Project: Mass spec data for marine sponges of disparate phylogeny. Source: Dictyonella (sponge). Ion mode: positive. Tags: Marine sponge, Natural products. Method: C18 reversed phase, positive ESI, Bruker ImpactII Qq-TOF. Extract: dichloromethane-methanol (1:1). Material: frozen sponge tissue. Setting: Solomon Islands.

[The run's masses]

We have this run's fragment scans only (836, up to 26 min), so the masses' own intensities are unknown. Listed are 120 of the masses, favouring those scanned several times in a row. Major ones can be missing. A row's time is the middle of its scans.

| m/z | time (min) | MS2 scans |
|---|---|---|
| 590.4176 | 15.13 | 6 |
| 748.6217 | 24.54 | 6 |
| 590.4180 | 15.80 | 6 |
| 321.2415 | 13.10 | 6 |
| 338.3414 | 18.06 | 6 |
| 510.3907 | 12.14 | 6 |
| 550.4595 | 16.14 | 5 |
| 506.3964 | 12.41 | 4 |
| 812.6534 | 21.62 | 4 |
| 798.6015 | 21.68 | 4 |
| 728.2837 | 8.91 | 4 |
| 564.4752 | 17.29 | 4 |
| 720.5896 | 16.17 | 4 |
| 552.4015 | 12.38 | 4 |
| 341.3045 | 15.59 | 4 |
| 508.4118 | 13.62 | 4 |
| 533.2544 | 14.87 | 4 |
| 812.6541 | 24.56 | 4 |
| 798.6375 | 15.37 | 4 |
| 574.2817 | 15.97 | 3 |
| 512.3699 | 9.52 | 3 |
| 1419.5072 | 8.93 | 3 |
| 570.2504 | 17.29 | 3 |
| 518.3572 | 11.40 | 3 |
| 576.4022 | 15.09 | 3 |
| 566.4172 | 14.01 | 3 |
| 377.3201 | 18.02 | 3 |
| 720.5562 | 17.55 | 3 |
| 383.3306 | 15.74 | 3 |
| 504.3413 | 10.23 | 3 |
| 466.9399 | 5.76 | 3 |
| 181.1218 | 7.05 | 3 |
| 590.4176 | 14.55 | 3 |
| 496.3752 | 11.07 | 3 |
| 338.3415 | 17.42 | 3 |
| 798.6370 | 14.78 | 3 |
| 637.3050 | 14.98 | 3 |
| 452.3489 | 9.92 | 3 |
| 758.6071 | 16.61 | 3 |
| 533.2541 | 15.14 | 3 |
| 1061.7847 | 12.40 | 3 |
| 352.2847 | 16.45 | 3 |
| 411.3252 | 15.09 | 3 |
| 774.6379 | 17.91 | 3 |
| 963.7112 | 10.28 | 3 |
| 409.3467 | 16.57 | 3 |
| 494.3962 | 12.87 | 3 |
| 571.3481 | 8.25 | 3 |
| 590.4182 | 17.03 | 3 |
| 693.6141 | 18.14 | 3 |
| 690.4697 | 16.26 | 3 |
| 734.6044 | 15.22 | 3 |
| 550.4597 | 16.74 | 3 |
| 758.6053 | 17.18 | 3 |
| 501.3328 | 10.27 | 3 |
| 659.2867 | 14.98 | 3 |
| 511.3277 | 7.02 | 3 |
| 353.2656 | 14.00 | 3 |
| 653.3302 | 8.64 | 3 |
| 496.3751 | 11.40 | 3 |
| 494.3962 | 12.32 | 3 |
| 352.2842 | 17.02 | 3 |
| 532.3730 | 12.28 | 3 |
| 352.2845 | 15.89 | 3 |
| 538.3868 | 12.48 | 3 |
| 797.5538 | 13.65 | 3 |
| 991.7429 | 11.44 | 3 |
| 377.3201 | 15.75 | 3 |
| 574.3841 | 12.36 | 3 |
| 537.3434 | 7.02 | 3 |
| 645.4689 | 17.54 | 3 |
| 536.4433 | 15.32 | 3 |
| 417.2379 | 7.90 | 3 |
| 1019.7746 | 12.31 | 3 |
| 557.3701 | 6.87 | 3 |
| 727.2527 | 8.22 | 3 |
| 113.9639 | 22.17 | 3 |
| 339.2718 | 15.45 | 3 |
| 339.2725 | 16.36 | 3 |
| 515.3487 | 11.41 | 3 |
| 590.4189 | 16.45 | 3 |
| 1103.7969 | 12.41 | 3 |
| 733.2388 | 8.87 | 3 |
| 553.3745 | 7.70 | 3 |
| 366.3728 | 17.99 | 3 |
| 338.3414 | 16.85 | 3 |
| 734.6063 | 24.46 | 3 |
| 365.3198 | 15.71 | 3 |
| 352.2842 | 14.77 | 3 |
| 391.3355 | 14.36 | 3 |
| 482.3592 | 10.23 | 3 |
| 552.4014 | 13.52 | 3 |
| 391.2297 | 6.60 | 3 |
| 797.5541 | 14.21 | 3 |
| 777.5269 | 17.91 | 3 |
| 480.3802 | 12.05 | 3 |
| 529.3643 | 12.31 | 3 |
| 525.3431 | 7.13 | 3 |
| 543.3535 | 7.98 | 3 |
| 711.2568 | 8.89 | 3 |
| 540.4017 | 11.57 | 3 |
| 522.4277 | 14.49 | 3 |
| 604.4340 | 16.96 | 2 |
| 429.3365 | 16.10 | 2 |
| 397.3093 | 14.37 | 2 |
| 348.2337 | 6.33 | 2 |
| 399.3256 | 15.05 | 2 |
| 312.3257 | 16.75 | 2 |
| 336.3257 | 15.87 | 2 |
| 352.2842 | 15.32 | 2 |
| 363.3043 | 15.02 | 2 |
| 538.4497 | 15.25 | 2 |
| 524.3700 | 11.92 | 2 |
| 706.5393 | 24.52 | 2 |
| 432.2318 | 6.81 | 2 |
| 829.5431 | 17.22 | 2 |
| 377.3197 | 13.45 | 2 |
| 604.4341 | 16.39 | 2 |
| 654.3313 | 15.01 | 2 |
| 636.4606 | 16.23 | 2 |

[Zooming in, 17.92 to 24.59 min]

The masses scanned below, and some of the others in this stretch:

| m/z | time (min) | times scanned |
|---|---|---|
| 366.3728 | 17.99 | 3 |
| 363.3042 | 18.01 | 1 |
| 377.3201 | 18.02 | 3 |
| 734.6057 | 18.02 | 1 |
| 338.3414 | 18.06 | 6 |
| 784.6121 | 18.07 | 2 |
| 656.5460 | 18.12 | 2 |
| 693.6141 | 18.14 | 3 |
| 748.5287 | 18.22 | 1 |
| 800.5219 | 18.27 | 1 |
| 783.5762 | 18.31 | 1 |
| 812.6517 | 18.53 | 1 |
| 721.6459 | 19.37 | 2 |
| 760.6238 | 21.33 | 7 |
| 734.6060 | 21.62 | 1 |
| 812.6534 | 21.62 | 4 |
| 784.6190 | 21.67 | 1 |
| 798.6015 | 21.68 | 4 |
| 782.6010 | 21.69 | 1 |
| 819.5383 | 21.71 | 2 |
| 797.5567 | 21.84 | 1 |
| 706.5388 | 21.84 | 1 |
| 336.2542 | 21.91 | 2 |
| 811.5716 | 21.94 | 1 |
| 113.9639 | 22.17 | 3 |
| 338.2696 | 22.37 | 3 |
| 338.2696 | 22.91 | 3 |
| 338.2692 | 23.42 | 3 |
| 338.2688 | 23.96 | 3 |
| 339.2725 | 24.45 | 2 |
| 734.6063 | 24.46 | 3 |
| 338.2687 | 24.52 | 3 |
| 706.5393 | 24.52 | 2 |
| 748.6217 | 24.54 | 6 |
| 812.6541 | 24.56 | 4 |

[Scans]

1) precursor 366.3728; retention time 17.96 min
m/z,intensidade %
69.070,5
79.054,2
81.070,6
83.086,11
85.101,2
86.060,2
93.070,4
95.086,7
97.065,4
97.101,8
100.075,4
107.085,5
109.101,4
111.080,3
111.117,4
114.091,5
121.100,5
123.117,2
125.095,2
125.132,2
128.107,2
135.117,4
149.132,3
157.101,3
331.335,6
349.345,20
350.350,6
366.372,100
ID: Ion C24H48NO+, likely [M+H]+ of C24H47NO; structure open. Likely class: Fatty Acyls.
Peaks:
- 366.372 = precursor
- 349.345 = C24H45O+ loss of NH3
- 331.335 = C24H43+ loss of H2O + NH3
- 149.132 = C11H17+
- 135.117 = C10H15+
- 128.107 = C7H14NO+
- 125.132 = C9H17+
- 125.095 = C8H13O+
- 123.117 = C9H15+
- 121.100 = C9H13+
- 114.091 = C6H12NO+
- 111.117 = C8H15+
- 111.080 = C7H11O+
- 109.101 = C8H13+
- 107.085 = C8H11+
- 100.075 = C5H10NO+
- 97.101 = C7H13+
- 97.065 = C6H9O+
- 95.086 = C7H11+
- 93.070 = C7H9+
- 86.060 = C4H8NO+
- 85.101 = C6H13+
- 83.086 = C6H11+
- 81.070 = C6H9+
- 79.054 = C6H7+
- 69.070 = C5H9+

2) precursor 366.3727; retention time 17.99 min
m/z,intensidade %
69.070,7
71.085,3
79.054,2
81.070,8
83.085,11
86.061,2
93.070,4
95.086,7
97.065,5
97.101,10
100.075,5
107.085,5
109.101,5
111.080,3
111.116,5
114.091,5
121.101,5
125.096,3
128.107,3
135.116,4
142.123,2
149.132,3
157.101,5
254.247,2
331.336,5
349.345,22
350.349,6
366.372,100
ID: Ion C24H48NO+, likely [M+H]+ of C24H47NO; structure open. Likely class: Fatty Acyls.
Peaks:
- 366.372 = precursor
- 349.345 = C24H45O+ loss of NH3
- 331.336 = C24H43+ loss of H2O + NH3
- 254.247 = C16H32NO+ loss of C8H16
- 149.132 = C11H17+
- 142.123 = C8H16NO+
- 135.116 = C10H15+
- 128.107 = C7H14NO+
- 125.096 = C8H13O+
- 121.101 = C9H13+
- 114.091 = C6H12NO+
- 111.116 = C8H15+
- 111.080 = C7H11O+
- 109.101 = C8H13+
- 107.085 = C8H11+
- 100.075 = C5H10NO+
- 97.101 = C7H13+
- 97.065 = C6H9O+
- 95.086 = C7H11+
- 93.070 = C7H9+
- 86.061 = C4H8NO+
- 83.085 = C6H11+
- 81.070 = C6H9+
- 79.054 = C6H7+
- 71.085 = C5H11+
- 69.070 = C5H9+

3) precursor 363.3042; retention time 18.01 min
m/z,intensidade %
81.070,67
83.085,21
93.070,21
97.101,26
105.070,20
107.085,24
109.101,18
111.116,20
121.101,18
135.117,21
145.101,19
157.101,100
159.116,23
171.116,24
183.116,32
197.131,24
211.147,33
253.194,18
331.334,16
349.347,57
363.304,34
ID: Small ions: 171.116 C13H15+, 159.116 C12H15+, 157.101 C12H13+, 145.101 C11H13+, 135.117 C10H15+, 121.101 C9H13+, 109.101 C8H13+, 107.085 C8H11+, 105.070 C8H9+, 97.101 C7H13+, 93.070 C7H9+, 83.085 C6H11+, 81.070 C6H9+. No confident formula. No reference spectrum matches.

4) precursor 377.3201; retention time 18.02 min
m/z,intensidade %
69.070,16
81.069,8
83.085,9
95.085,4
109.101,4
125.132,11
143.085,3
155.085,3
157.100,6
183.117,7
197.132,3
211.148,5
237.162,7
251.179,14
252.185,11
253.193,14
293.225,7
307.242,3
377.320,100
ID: Ion C28H41+, likely [M+H-2H2O]+ of C28H44O2; structure open. Likely class: Steroids and steroid derivatives.
Peaks:
- 377.320 = precursor
- 307.242 = C23H31+ loss of C5H10
- 293.225 = C22H29+ loss of C6H12
- 251.179 = C19H23+ loss of C9H18
- 237.162 = C18H21+ loss of C10H20
- 211.148 = C16H19+ loss of C12H22
- 197.132 = C15H17+ loss of C13H24
- 183.117 = C14H15+ loss of C14H26
- 157.100 = C12H13+
- 155.085 = C12H11+
- 143.085 = C11H11+
- 125.132 = C9H17+
- 109.101 = C8H13+
- 95.085 = C7H11+
- 83.085 = C6H11+
- 81.069 = C6H9+
- 69.070 = C5H9+
Ranked candidates for C28H44O2 [M+H-2H2O]+:
- 5,6-Epoxyergosterol, CC(C)C(C)C=CC(C)C1CCC2C3=CC4OC45CC(O)CCC5(C)C3CCC21C, p=13%
- CC(C)C(C)C=CC(C)C1CCC2C3=CCC4(O)CC(O)CCC4(C)C3=CCC21C (in silico), p=4%
- CC(C)C(C)C=CC(C)C1CCC2C3=CC(O)C4=CC(O)CCC4(C)C3CCC21C (in silico), p=4%
- none of these, p=79%

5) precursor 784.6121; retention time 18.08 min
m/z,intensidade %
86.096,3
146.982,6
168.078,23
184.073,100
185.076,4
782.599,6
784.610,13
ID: Best ion formula, uncertain: C45H85NO7P+. What was isolated is the M+2 isotope of that ion.

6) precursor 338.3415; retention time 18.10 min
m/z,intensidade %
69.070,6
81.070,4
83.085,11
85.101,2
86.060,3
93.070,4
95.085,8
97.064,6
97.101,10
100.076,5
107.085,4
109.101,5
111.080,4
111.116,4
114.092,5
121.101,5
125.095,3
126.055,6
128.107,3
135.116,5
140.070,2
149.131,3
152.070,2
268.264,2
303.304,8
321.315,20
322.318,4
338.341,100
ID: Ion C22H44NO+, likely [M+H]+ of C22H43NO; structure open.
Peaks:
- 338.341 = precursor
- 321.315 = C22H41O+ loss of NH3
- 303.304 = C22H39+ loss of H2O + NH3
- 149.131 = C11H17+
- 135.116 = C10H15+
- 128.107 = C7H14NO+
- 121.101 = C9H13+
- 114.092 = C6H12NO+
- 111.116 = C8H15+
- 111.080 = C7H11O+
- 109.101 = C8H13+
- 107.085 = C8H11+
- 100.076 = C5H10NO+
- 97.101 = C7H13+
- 97.064 = C6H9O+
- 95.085 = C7H11+
- 93.070 = C7H9+
- 86.060 = C4H8NO+
- 85.101 = C6H13+
- 83.085 = C6H11+
- 81.070 = C6H9+
- 69.070 = C5H9+

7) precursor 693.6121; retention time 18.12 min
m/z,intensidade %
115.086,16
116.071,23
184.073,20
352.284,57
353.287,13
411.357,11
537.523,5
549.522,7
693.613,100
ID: Small ions: 116.071 C5H10NO2+, 115.086 C5H11N2O+. No confident formula. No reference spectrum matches.

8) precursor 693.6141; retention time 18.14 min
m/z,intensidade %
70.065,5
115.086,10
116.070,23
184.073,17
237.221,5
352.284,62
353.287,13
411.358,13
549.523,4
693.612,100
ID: Best ion formula, uncertain: C42H81N2O5+. The call may need more than this one scan.
Peaks:
- 693.612 = precursor
- 549.523 = C36H69O3+ loss of C6H12N2O2
- 411.358 = C24H47N2O3+
- 352.284 = C21H38NO3+
- 237.221 = C16H29O+
- 116.070 = C5H10NO2+
- 115.086 = C5H11N2O+
- 70.065 = C4H8N+

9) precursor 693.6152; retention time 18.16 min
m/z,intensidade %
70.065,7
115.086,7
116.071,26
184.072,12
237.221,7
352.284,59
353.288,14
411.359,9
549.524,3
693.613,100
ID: Small ions: 116.071 C5H10NO2+, 115.086 C5H11N2O+, 70.065 C4H8N+. Formula candidates: C42H81N2O5+ 0.15. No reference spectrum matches.

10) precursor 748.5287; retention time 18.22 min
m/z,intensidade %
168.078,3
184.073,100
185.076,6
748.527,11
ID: Best ion formula, uncertain: C43H75NO7P+. Likely class: Glycerophospholipids.

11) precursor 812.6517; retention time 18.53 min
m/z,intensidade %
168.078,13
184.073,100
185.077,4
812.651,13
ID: Best ion formula, uncertain: C47H91NO7P+.
Peaks:
- 812.651 = precursor
- 168.078 = C5H15NO3P+

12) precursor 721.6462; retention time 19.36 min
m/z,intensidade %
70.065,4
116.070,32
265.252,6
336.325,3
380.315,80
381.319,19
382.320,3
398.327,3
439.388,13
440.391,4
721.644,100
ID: Small ions: 116.070 C5H10NO2+, 70.065 C4H8N+. Formula candidates: C44H85N2O5+ 0.16. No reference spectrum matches.

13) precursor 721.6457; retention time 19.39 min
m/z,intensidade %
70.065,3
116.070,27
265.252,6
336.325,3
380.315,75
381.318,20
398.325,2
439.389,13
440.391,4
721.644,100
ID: Small ions: 116.070 C5H10NO2+. Formula candidates: C44H85N2O5+ 0.23. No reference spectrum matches.

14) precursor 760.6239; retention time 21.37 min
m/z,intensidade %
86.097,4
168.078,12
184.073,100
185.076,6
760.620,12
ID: Tentatively the lipid PC O-35:1 (C43H86NO7P, [M+H]+). A better scan would help confirm this.
Peaks:
- 760.620 = precursor
- 168.078 = C5H15NO3P+
- 86.097 = C5H12N+

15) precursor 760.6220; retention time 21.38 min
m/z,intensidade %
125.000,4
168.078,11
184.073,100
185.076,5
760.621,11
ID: Probably PC O-35:1, C43H86NO7P, as [M+H]+. A better scan would help confirm this.
Peaks:
- 760.621 = precursor
- 168.078 = C5H15NO3P+
- 125.000 = C2H6O4P+

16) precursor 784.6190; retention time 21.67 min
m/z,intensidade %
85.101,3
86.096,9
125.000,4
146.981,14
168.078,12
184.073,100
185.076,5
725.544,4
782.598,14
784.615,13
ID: Ion C45H87NO7P+, likely [M+H]+ of C45H86NO7P; structure open.
Peaks:
- 784.615 = precursor
- 168.078 = C5H15NO3P+
- 86.096 = C5H12N+

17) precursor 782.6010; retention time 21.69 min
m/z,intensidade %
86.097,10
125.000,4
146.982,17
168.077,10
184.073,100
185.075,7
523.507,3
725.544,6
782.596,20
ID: Best ion formula, uncertain: C45H85NO7P+.
Peaks:
- 782.596 = precursor
- 725.544 = C42H78O7P+ loss of C3H7N
- 86.097 = C5H12N+

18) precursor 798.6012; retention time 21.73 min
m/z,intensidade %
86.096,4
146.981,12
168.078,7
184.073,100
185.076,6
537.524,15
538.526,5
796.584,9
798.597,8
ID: Best ion formula, uncertain: C45H85NO8P+.
Peaks:
- 798.597 = precursor
- 537.524 = C35H69O3+
- 168.078 = C5H15NO3P+
- 86.096 = C5H12N+

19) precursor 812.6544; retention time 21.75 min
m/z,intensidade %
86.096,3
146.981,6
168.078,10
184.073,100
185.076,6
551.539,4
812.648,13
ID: Best ion formula, uncertain: C47H91NO7P+.
Peaks:
- 812.648 = precursor
- 168.078 = C5H15NO3P+

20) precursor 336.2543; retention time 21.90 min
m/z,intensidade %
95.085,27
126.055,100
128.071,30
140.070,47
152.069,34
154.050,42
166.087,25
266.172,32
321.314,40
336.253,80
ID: Best ion formula, uncertain: C20H34NO3+.
Peaks:
- 336.253 = precursor
- 166.087 = C9H12NO2+ loss of C11H22O
- 154.050 = C7H8NO3+ loss of C13H26
- 152.069 = C8H10NO2+ loss of C12H24O
- 140.070 = C7H10NO2+ loss of C13H24O
- 128.071 = C6H10NO2+
- 126.055 = C6H8NO2+
- 95.085 = C7H11+

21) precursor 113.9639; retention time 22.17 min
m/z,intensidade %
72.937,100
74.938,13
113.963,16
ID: Reads as inorganic or metal-containing ion.

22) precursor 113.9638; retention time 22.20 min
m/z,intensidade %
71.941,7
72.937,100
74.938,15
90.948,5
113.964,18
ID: Reads as inorganic or metal-containing ion.

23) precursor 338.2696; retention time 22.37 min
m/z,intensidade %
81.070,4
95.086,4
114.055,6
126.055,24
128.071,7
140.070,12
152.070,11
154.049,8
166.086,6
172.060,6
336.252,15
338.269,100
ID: [M+H]+ of C20H35NO3; a weak lead is CCCCCCCCCCCCCC(=O)c1c(O)c(C)n(C)c1O or something close to it.
Peaks:
- 338.269 = precursor
- 166.086 = C9H12NO2+ loss of C11H24O
- 154.049 = C7H8NO3+ loss of C13H28
- 152.070 = C8H10NO2+ loss of C12H26O
- 140.070 = C7H10NO2+ loss of C13H26O
- 128.071 = C6H10NO2+
- 126.055 = C6H8NO2+
- 114.055 = C5H8NO2+
- 95.086 = C7H11+
- 81.070 = C6H9+
Ranked candidates for C20H35NO3 [M+H]+:
- CCCCCCCCCCCCCC(=O)c1c(O)c(C)n(C)c1O, p=25%
- 3-(1-hydroxypentadecylidene)-1-methylpyrrolidine-2,4-dione, CCCCCCCCCCCCCCC(O)=C1C(=O)CN(C)C1=O, p=10%
- CCC(C)CCCCCCCCCCC(O)=C1C(=O)CN(C)C1=O, p=6%
- CC(C)CCCCCCCCCCCC(O)=C1C(=O)CN(C)C1=O, p=6%
- none of these, p=53%

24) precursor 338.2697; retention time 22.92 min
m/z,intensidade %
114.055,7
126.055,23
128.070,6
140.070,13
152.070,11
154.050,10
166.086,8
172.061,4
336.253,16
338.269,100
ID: Likely CCCCCCCCCCCCCC(=O)c1c(O)c(C)n(C)c1O or a close isomer (C20H35NO3, [M+H]+).
Peaks:
- 338.269 = precursor
- 166.086 = C9H12NO2+ loss of C11H24O
- 154.050 = C7H8NO3+ loss of C13H28
- 152.070 = C8H10NO2+ loss of C12H26O
- 140.070 = C7H10NO2+ loss of C13H26O
- 128.070 = C6H10NO2+
- 126.055 = C6H8NO2+
- 114.055 = C5H8NO2+
Ranked candidates for C20H35NO3 [M+H]+:
- CCCCCCCCCCCCCC(=O)c1c(O)c(C)n(C)c1O, p=19%
- CC(C)CCCCCCCCCCC(O)=C1C(=O)C(C)N(C)C1=O (in silico), p=7%
- 3-(1-hydroxypentadecylidene)-1-methylpyrrolidine-2,4-dione, CCCCCCCCCCCCCCC(O)=C1C(=O)CN(C)C1=O, p=5%
- CCC(C)CCCCCCCCCCC(O)=C1C(=O)CN(C)C1=O, p=4%
- none of these, p=65%

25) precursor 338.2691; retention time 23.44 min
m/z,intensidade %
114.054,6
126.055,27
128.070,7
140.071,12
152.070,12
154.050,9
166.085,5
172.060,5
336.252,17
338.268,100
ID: Likely CCCCCCCCCCCCCC(=O)c1c(O)c(C)n(C)c1O or a close isomer (C20H35NO3, [M+H]+).
Peaks:
- 338.268 = precursor
- 166.085 = C9H12NO2+ loss of C11H24O
- 154.050 = C7H8NO3+ loss of C13H28
- 152.070 = C8H10NO2+ loss of C12H26O
- 140.071 = C7H10NO2+ loss of C13H26O
- 128.070 = C6H10NO2+
- 126.055 = C6H8NO2+
- 114.054 = C5H8NO2+
Ranked candidates for C20H35NO3 [M+H]+:
- CCCCCCCCCCCCCC(=O)c1c(O)c(C)n(C)c1O, p=19%
- CC(C)CCCCCCCCCCC(O)=C1C(=O)C(C)N(C)C1=O (in silico), p=7%
- 3-(1-hydroxypentadecylidene)-1-methylpyrrolidine-2,4-dione, CCCCCCCCCCCCCCC(O)=C1C(=O)CN(C)C1=O, p=5%
- CCC(C)CCCCCCCCCCC(O)=C1C(=O)CN(C)C1=O, p=4%
- none of these, p=65%

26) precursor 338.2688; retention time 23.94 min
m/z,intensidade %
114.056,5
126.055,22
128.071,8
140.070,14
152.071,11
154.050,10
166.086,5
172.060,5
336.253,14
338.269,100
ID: Likely CCCCCCCCCCCCCC(=O)c1c(O)c(C)n(C)c1O or a close isomer (C20H35NO3, [M+H]+).
Peaks:
- 338.269 = precursor
- 166.086 = C9H12NO2+ loss of C11H24O
- 154.050 = C7H8NO3+ loss of C13H28
- 152.071 = C8H10NO2+ loss of C12H26O
- 140.070 = C7H10NO2+ loss of C13H26O
- 128.071 = C6H10NO2+
- 126.055 = C6H8NO2+
Ranked candidates for C20H35NO3 [M+H]+:
- CCCCCCCCCCCCCC(=O)c1c(O)c(C)n(C)c1O, p=19%
- CC(C)CCCCCCCCCCC(O)=C1C(=O)C(C)N(C)C1=O (in silico), p=7%
- 3-(1-hydroxypentadecylidene)-1-methylpyrrolidine-2,4-dione, CCCCCCCCCCCCCCC(O)=C1C(=O)CN(C)C1=O, p=5%
- CCC(C)CCCCCCCCCCC(O)=C1C(=O)CN(C)C1=O, p=4%
- none of these, p=65%

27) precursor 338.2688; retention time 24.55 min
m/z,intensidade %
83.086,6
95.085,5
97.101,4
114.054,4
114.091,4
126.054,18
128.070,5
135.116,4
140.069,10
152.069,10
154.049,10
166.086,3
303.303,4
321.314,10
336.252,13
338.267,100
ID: Likely CCCCCCCCCCCCCC(=O)c1c(O)c(C)n(C)c1O or a close isomer (C20H35NO3, [M+H]+).
Peaks:
- 338.267 = precursor
- 166.086 = C9H12NO2+ loss of C11H24O
- 154.049 = C7H8NO3+ loss of C13H28
- 152.069 = C8H10NO2+ loss of C12H26O
- 135.116 = C10H15+
- 128.070 = C6H10NO2+
- 126.054 = C6H8NO2+
- 114.091 = C6H12NO+
- 114.054 = C5H8NO2+
- 97.101 = C7H13+
- 95.085 = C7H11+
- 83.086 = C6H11+
Ranked candidates for C20H35NO3 [M+H]+:
- CCCCCCCCCCCCCC(=O)c1c(O)c(C)n(C)c1O, p=18%
- CC(C)CCCCCCCCCCC(O)=C1C(=O)C(C)N(C)C1=O (in silico), p=7%
- 3-(1-hydroxypentadecylidene)-1-methylpyrrolidine-2,4-dione, CCCCCCCCCCCCCCC(O)=C1C(=O)CN(C)C1=O, p=5%
- CCC(C)CCCCCCCCCCC(O)=C1C(=O)CN(C)C1=O, p=4%
- none of these, p=66%

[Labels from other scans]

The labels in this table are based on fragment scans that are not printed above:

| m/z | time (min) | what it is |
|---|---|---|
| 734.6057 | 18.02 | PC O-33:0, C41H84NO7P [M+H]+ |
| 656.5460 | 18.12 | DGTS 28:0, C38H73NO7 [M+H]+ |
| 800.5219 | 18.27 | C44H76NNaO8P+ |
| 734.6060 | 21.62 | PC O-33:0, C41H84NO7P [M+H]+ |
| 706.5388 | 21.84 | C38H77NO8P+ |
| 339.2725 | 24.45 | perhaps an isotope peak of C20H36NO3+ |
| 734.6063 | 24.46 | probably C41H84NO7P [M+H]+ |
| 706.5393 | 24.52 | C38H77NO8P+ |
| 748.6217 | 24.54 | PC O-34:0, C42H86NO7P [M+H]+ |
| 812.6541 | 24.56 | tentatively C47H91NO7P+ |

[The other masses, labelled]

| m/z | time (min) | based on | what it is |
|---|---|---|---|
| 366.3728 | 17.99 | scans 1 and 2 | probably C24H47NO [M+H]+ |
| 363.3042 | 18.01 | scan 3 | not assigned |
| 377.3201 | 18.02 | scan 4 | probably C28H44O2 [M+H-2H2O]+ |
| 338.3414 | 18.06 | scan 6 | probably C22H43NO [M+H]+ |
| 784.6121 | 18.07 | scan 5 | perhaps an isotope peak of C45H85NO7P+ |
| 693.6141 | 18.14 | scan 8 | tentatively C42H81N2O5+ |
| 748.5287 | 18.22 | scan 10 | tentatively C43H75NO7P+ |
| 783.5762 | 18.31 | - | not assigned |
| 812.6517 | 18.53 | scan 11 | tentatively C47H91NO7P+ |
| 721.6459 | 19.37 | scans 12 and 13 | not assigned |
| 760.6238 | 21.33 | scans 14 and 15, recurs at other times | likely PC O-35:1, C43H86NO7P [M+H]+ (perhaps background, or a peak's tail) |
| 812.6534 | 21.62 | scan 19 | tentatively C47H91NO7P+ |
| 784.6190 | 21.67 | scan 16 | probably C45H86NO7P [M+H]+ |
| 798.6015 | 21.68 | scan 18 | tentatively C45H85NO8P+ |
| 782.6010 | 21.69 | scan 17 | tentatively C45H85NO7P+ |
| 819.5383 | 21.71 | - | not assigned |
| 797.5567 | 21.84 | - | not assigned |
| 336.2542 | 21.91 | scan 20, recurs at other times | tentatively C20H34NO3+ (perhaps background, or a peak's tail) |
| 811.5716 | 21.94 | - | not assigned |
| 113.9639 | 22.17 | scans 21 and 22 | probably an inorganic or metal-containing ion |
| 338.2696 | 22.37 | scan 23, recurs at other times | tentatively CCCCCCCCCCCCCC(=O)c1c(O)c(C)n(C)c1O or an isomer, C20H35NO3 [M+H]+ (perhaps background, or a peak's tail) |
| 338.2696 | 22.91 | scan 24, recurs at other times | likely CCCCCCCCCCCCCC(=O)c1c(O)c(C)n(C)c1O or an isomer, C20H35NO3 [M+H]+ (perhaps background, or a peak's tail) |
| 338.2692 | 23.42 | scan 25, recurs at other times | likely CCCCCCCCCCCCCC(=O)c1c(O)c(C)n(C)c1O or an isomer, C20H35NO3 [M+H]+ (perhaps background, or a peak's tail) |
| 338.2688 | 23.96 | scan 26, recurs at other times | likely CCCCCCCCCCCCCC(=O)c1c(O)c(C)n(C)c1O or an isomer, C20H35NO3 [M+H]+ (perhaps background, or a peak's tail) |
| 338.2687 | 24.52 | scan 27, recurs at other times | likely CCCCCCCCCCCCCC(=O)c1c(O)c(C)n(C)c1O or an isomer, C20H35NO3 [M+H]+ (perhaps background, or a peak's tail) |